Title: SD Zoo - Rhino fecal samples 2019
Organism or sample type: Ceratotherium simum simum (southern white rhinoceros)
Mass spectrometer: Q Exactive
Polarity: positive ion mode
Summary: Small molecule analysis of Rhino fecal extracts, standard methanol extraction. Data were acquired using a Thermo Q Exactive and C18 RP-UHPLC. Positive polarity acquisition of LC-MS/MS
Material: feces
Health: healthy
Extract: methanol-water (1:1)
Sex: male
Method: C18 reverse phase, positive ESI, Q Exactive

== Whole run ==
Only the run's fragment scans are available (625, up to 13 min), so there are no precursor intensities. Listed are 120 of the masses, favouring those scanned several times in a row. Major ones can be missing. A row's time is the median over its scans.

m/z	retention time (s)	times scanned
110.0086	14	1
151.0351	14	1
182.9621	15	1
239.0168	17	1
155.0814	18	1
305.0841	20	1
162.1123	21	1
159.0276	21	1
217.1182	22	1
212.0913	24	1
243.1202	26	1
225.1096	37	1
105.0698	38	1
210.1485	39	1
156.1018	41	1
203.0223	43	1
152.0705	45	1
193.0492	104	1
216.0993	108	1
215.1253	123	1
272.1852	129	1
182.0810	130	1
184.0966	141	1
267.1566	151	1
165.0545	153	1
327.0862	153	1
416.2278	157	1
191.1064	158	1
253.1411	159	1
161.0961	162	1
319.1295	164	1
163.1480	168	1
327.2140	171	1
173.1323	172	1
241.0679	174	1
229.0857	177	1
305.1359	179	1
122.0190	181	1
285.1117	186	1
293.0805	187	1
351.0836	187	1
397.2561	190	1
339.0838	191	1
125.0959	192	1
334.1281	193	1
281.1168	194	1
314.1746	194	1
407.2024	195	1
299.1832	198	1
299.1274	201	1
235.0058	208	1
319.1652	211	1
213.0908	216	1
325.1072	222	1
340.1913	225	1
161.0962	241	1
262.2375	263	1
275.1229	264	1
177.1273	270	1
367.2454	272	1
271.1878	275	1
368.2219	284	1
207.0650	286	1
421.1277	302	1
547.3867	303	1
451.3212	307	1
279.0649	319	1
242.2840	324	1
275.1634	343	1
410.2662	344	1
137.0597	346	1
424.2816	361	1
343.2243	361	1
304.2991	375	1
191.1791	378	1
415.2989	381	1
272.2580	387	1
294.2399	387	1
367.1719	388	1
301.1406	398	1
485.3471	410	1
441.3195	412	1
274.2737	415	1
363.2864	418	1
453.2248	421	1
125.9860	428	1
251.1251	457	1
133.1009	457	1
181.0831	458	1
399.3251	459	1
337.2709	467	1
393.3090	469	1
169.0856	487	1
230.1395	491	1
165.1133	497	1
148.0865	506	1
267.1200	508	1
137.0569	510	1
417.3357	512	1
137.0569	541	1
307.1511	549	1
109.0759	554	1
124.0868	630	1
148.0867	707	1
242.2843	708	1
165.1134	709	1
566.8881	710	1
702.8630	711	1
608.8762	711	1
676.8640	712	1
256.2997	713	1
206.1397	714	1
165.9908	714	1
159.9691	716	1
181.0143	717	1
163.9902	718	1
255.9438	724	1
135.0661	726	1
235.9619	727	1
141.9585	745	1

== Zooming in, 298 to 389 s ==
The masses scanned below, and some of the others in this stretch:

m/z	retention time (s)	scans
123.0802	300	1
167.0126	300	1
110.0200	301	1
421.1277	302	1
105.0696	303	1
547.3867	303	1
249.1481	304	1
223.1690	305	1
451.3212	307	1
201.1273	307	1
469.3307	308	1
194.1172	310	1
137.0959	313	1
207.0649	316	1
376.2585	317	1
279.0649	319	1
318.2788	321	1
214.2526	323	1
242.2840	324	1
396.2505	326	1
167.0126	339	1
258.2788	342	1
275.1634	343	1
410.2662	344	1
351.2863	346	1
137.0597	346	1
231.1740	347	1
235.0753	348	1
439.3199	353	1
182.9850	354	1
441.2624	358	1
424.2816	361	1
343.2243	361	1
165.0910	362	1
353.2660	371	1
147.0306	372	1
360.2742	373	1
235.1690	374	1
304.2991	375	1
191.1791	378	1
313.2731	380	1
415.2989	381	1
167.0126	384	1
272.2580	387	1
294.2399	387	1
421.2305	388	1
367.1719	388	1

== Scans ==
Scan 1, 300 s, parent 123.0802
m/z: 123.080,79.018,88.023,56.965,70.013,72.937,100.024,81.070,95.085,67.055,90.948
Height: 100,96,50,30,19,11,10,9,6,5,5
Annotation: Likely formula C8H10O ([M+H]+, ion C8H11O+).

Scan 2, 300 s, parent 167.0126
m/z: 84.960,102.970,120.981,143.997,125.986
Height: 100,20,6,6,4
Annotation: Reads as inorganic or metal-containing ion.

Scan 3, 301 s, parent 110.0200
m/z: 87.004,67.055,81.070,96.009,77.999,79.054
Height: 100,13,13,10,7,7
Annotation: No confident match or formula.

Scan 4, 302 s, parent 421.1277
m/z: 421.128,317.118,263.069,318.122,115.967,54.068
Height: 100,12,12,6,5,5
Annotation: Best ion formula, uncertain: C24H21O7+. A better scan would help confirm this.

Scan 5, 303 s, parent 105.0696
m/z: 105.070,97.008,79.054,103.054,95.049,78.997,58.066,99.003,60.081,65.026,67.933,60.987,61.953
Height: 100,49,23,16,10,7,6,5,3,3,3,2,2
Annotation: Composition C8H9+; not identified further.

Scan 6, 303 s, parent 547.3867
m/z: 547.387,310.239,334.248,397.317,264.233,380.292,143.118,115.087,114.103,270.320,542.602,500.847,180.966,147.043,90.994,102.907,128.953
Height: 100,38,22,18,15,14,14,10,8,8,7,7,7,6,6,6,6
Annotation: Low-mass fragments fit 143.118 C7H15N2O+, 115.087 C5H11N2O+, 114.103 C5H12N3+.

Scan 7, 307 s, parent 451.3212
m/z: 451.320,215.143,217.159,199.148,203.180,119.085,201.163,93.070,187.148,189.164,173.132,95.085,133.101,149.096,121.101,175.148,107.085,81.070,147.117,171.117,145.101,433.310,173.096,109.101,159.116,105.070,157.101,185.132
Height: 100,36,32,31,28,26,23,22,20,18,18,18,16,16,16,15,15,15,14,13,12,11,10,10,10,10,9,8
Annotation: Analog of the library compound (CC1(C(=O)O)CCC2(C)CCC3(C)C(=C2C1)CC(=O)C1C2(C)CCC(=O)C(C)(C)C2CCC13C); mass difference -18.0106, -H2O. Ion formula C30H43O3+. Treat the relationship as a lead only.
Fragment ions:
  m/z 81.070 C6H9+
  m/z 93.070 C7H9+
  m/z 95.085 C7H11+
  m/z 105.070 C8H9+
  m/z 107.085 C8H11+
  m/z 109.101 C8H13+
  m/z 119.085 C9H11+
  m/z 121.101 C9H13+
  m/z 133.101 C10H13+
  m/z 145.101 C11H13+
  m/z 147.117 C11H15+
  m/z 149.096 C10H13O+
  m/z 157.101 C12H13+
  m/z 159.116 C12H15+
  m/z 171.117 C13H15+
  m/z 173.132 C13H17+
  m/z 175.148 C13H19+
  m/z 187.148 C14H19+
  m/z 189.164 C14H21+
  m/z 199.148 C15H19+
  m/z 215.143 C15H19O+
  m/z 217.159 C15H21O+
  m/z 433.310 C30H41O2+
  m/z 451.320 precursor

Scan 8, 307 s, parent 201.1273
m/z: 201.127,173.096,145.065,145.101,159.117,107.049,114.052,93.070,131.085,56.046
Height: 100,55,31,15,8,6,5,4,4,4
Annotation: Composition C14H17O+; not identified further.
Candidates for C14H18O2 [M+H-H2O]+, with the chance of each:
  3-(4-ethoxyphenyl)cyclohex-2-en-1-ol, CCOc1ccc(C2=CC(O)CCC2)cc1: 9%
  cyclopenten-1-yl-(4-ethoxyphenyl)methanol, CCOc1ccc(C(O)C2=CCCC2)cc1: 5%
  6-(4-ethoxyphenyl)bicyclo[3.1.0]hexan-6-ol, CCOc1ccc(C2(O)C3CCCC32)cc1: 3%
  1-(4-ethoxyphenyl)cyclohex-2-en-1-ol, CCOc1ccc(C2(O)C=CCCC2)cc1: 3%
  something else: 80%
Fragment ions:
  m/z 93.070 C7H9+
  m/z 107.049 C7H7O+
  m/z 131.085 C10H11+
  m/z 145.065 C10H9O+
  m/z 145.101 C11H13+
  m/z 159.117 C12H15+
  m/z 173.096 C12H13O+
  m/z 201.127 precursor

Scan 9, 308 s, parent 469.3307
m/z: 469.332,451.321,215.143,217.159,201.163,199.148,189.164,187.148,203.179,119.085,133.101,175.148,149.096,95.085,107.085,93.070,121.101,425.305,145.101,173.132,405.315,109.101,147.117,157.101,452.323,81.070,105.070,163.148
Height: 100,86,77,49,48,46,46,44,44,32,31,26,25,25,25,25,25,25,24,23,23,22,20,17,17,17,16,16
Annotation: Composition C30H45O4+; not identified further.
Fragment ions:
  m/z 81.070 C6H9+
  m/z 93.070 C7H9+
  m/z 95.085 C7H11+
  m/z 105.070 C8H9+
  m/z 107.085 C8H11+
  m/z 109.101 C8H13+
  m/z 119.085 C9H11+
  m/z 121.101 C9H13+
  m/z 133.101 C10H13+
  m/z 145.101 C11H13+
  m/z 147.117 C11H15+
  m/z 149.096 C10H13O+
  m/z 157.101 C12H13+
  m/z 163.148 C12H19+
  m/z 173.132 C13H17+
  m/z 175.148 C13H19+
  m/z 187.148 C14H19+
  m/z 189.164 C14H21+
  m/z 199.148 C15H19+
  m/z 201.163 C15H21+
  m/z 203.179 C15H23+
  m/z 215.143 C15H19O+
  m/z 217.159 C15H21O+
  m/z 405.315 C29H41O+
  m/z 425.305 C28H41O3+
  m/z 451.321 C30H43O3+
  m/z 469.332 precursor

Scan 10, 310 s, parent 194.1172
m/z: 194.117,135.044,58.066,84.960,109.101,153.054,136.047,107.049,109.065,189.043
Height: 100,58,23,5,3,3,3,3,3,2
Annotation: Tentatively (4-carboxyphenyl)methyl-trimethylazanium, C[N+](C)(C)Cc1ccc(C(=O)O)cc1 (C11H16NO2, [M]+).
Candidates for C11H16NO2 [M]+, with the chance of each:
  (4-carboxyphenyl)methyl-trimethylazanium, C[N+](C)(C)Cc1ccc(C(=O)O)cc1: 56%
  (3-carboxyphenyl)methyl-trimethylazanium, C[N+](C)(C)Cc1cccc(C(=O)O)c1: 6%
  something else: 38%
Fragment ions:
  m/z 58.066 C3H8N+
  m/z 107.049 C7H7O+
  m/z 109.065 C7H9O+
  m/z 109.101 C8H13+
  m/z 135.044 C8H7O2+
  m/z 194.117 precursor

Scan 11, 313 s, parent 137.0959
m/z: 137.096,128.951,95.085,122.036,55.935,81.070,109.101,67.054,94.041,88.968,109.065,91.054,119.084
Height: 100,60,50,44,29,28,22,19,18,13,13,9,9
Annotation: Composition C9H13O+; not identified further.
Fragment ions:
  m/z 67.054 C5H7+
  m/z 81.070 C6H9+
  m/z 91.054 C7H7+
  m/z 94.041 C6H6O+•
  m/z 95.085 C7H11+
  m/z 109.065 C7H9O+
  m/z 109.101 C8H13+
  m/z 137.096 precursor

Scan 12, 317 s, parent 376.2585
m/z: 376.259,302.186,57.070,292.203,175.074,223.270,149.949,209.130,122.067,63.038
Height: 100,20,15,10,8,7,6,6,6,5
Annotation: Tentatively CC(C)(C)C(=O)Nc1cc(NC(=O)C(C)(C)C)cc(NC(=O)C(C)(C)C)c1 (C21H33N3O3, [M+H]+).
Candidates for C21H33N3O3 [M+H]+, with the chance of each:
  CC(C)(C)C(=O)Nc1cc(NC(=O)C(C)(C)C)cc(NC(=O)C(C)(C)C)c1: 54%
  something else: 46%
Fragment ions:
  m/z 57.070 C4H9+
  m/z 175.074 C11H11O2+
  m/z 292.203 C18H28O3+•
  m/z 302.186 C17H24N3O2+
  m/z 376.259 precursor

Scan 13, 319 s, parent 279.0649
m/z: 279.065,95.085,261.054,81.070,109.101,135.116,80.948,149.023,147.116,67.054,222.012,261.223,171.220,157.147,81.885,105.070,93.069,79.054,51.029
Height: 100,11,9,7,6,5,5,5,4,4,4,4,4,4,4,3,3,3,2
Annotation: Tentative formulas, best first: C17H11O4+, score 0.84. The first would be C17H10O4 as [M+H]+. Under C17H11O4+: fragments: 261.054 C17H9O3+, 149.023 C8H5O3+. Losses from the precursor: H2O to 261.054.

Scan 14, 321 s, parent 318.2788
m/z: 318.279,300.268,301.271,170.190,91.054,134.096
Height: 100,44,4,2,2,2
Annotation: Composition C21H36NO+; not identified further. Class: Organonitrogen compounds.
Fragment ions:
  m/z 91.054 C7H7+
  m/z 134.096 C9H12N+
  m/z 170.190 C11H24N+
  m/z 300.268 C21H34N+
  m/z 318.279 precursor

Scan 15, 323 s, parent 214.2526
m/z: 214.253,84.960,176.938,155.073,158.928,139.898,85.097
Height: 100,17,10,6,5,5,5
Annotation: Best ion formula, uncertain: C14H32N+. A better scan would help confirm this.

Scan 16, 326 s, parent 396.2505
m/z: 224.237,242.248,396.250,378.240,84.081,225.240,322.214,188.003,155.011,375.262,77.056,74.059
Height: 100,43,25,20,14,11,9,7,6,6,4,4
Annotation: Likely formula C18H38NO6P ([M+H]+, ion C18H39NO6P+).
Fragment ions:
  m/z 74.059 C3H8NO+
  m/z 84.081 C5H10N+
  m/z 224.237 C15H30N+
  m/z 242.248 C15H32NO+
  m/z 322.214 C15H33NO4P+
  m/z 378.240 C18H37NO5P+
  m/z 396.250 precursor

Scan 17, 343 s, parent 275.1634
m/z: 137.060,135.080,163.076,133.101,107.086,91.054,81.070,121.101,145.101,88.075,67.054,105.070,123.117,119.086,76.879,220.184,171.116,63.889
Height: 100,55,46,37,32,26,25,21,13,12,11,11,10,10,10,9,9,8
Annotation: Composition C17H23O3+; not identified further.
Fragment ions:
  m/z 67.054 C5H7+
  m/z 81.070 C6H9+
  m/z 91.054 C7H7+
  m/z 105.070 C8H9+
  m/z 107.086 C8H11+
  m/z 119.086 C9H11+
  m/z 121.101 C9H13+
  m/z 123.117 C9H15+
  m/z 133.101 C10H13+
  m/z 135.080 C9H11O+
  m/z 137.060 C8H9O2+
  m/z 145.101 C11H13+
  m/z 163.076 C10H11O2+
  m/z 171.116 C13H15+

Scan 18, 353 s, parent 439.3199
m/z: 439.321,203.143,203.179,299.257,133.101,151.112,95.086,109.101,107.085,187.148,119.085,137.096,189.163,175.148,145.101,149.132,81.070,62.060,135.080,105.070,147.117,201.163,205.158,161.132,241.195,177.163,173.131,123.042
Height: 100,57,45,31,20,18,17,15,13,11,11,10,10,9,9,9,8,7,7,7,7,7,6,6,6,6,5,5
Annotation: Composition C29H43O3+; not identified further. Class: Prenol lipids.
Fragment ions:
  m/z 81.070 C6H9+
  m/z 95.086 C7H11+
  m/z 105.070 C8H9+
  m/z 107.085 C8H11+
  m/z 109.101 C8H13+
  m/z 119.085 C9H11+
  m/z 133.101 C10H13+
  m/z 135.080 C9H11O+
  m/z 137.096 C9H13O+
  m/z 145.101 C11H13+
  m/z 147.117 C11H15+
  m/z 149.132 C11H17+
  m/z 151.112 C10H15O+
  m/z 161.132 C12H17+
  m/z 173.131 C13H17+
  m/z 175.148 C13H19+
  m/z 177.163 C13H21+
  m/z 187.148 C14H19+
  m/z 189.163 C14H21+
  m/z 201.163 C15H21+
  m/z 203.143 C14H19O+
  m/z 203.179 C15H23+
  m/z 205.158 C14H21O+
  m/z 241.195 C18H25+
  m/z 299.257 C18H35O3+
  m/z 439.321 precursor

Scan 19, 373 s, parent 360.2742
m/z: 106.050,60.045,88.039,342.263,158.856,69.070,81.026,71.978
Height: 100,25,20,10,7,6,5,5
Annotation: Likely formula C19H37NO5 ([M+H]+, ion C19H38NO5+). Class: Carboxylic acids and derivatives.
Candidates for C19H37NO5 [M+H]+, with the chance of each:
  O=C(CCCCCCCCCCCCCCCO)NC(CO)C(=O)O (in silico): 10%
  3-hydroxyhexadecanoyl serine, CCCCCCCCCCCCCC(O)CC(=O)NC(CO)C(=O)O (in silico): 4%
  something else: 86%
Fragment ions:
  m/z 60.045 C2H6NO+
  m/z 69.070 C5H9+
  m/z 88.039 C3H6NO2+
  m/z 106.050 C3H8NO3+
  m/z 342.263 C19H36NO4+

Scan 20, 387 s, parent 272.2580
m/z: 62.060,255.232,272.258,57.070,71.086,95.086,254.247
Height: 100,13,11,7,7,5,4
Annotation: Putatively Myristoyl Ethanolamide (C16H33NO2, [M+H]+): CCCCCCCCCCCCCC(=O)NCCO Shorthand NAE 14:0. Branching and double-bond position are not determined by this spectrum. Compound class: Organonitrogen compounds.
Fragment ions:
  m/z 57.070 C4H9+
  m/z 62.060 C2H8NO+
  m/z 71.086 C5H11+
  m/z 95.086 C7H11+
  m/z 254.247 C16H32NO+
  m/z 272.258 precursor

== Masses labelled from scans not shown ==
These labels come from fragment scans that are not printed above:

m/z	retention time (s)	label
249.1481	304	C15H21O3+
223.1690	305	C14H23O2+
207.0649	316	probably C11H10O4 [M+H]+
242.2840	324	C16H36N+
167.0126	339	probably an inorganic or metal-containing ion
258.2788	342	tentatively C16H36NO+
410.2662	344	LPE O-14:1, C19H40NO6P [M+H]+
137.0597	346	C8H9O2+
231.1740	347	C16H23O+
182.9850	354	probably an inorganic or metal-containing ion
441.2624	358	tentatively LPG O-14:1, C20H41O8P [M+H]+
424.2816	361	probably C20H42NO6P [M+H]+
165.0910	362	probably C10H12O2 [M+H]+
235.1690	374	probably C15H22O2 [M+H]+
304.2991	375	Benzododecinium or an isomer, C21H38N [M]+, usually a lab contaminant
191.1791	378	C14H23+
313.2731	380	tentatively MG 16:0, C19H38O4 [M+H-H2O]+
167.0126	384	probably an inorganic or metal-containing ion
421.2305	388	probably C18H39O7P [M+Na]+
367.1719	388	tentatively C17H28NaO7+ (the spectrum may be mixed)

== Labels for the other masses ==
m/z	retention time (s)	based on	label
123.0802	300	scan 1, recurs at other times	probably C8H10O [M+H]+ (perhaps background, or a peak's tail)
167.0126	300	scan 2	probably an inorganic or metal-containing ion
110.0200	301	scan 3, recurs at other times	unassigned (perhaps background, or a peak's tail)
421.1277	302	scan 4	tentatively C24H21O7+
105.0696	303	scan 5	probably C8H9+
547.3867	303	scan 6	unassigned
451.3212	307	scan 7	C30H43O3+
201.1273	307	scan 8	C14H17O+
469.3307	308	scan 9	C30H45O4+
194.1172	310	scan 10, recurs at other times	tentatively (4-carboxyphenyl)methyl-trimethylazanium, C11H16NO2 [M]+, usually a lab contaminant (perhaps background, or a peak's tail)
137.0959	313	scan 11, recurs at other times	C9H13O+ (perhaps background, or a peak's tail)
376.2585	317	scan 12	tentatively CC(C)(C)C(=O)Nc1cc(NC(=O)C(C)(C)C)cc(NC(=O)C(C)(C)C)c1, C21H33N3O3 [M+H]+, usually a lab contaminant
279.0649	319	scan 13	unassigned
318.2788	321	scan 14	C21H36NO+
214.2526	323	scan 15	tentatively C14H32N+
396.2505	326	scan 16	probably C18H38NO6P [M+H]+
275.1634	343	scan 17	C17H23O3+
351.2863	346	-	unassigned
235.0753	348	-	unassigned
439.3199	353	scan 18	C29H43O3+
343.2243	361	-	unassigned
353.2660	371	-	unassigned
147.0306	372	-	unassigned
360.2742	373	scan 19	probably C19H37NO5 [M+H]+
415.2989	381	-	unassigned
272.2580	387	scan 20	putatively Myristoyl Ethanolamide or an isomer, C16H33NO2 [M+H]+
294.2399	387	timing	probably [M+Na]+ of the molecule that gives 272.2580 (putatively Myristoyl Ethanolamide or an isomer)

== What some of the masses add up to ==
- At 387 s, 2 masses probably come from one molecule, putatively Myristoyl Ethanolamide or an isomer (C16H33NO2): 272.2580 [M+H]+ and 294.2399 [M+Na]+.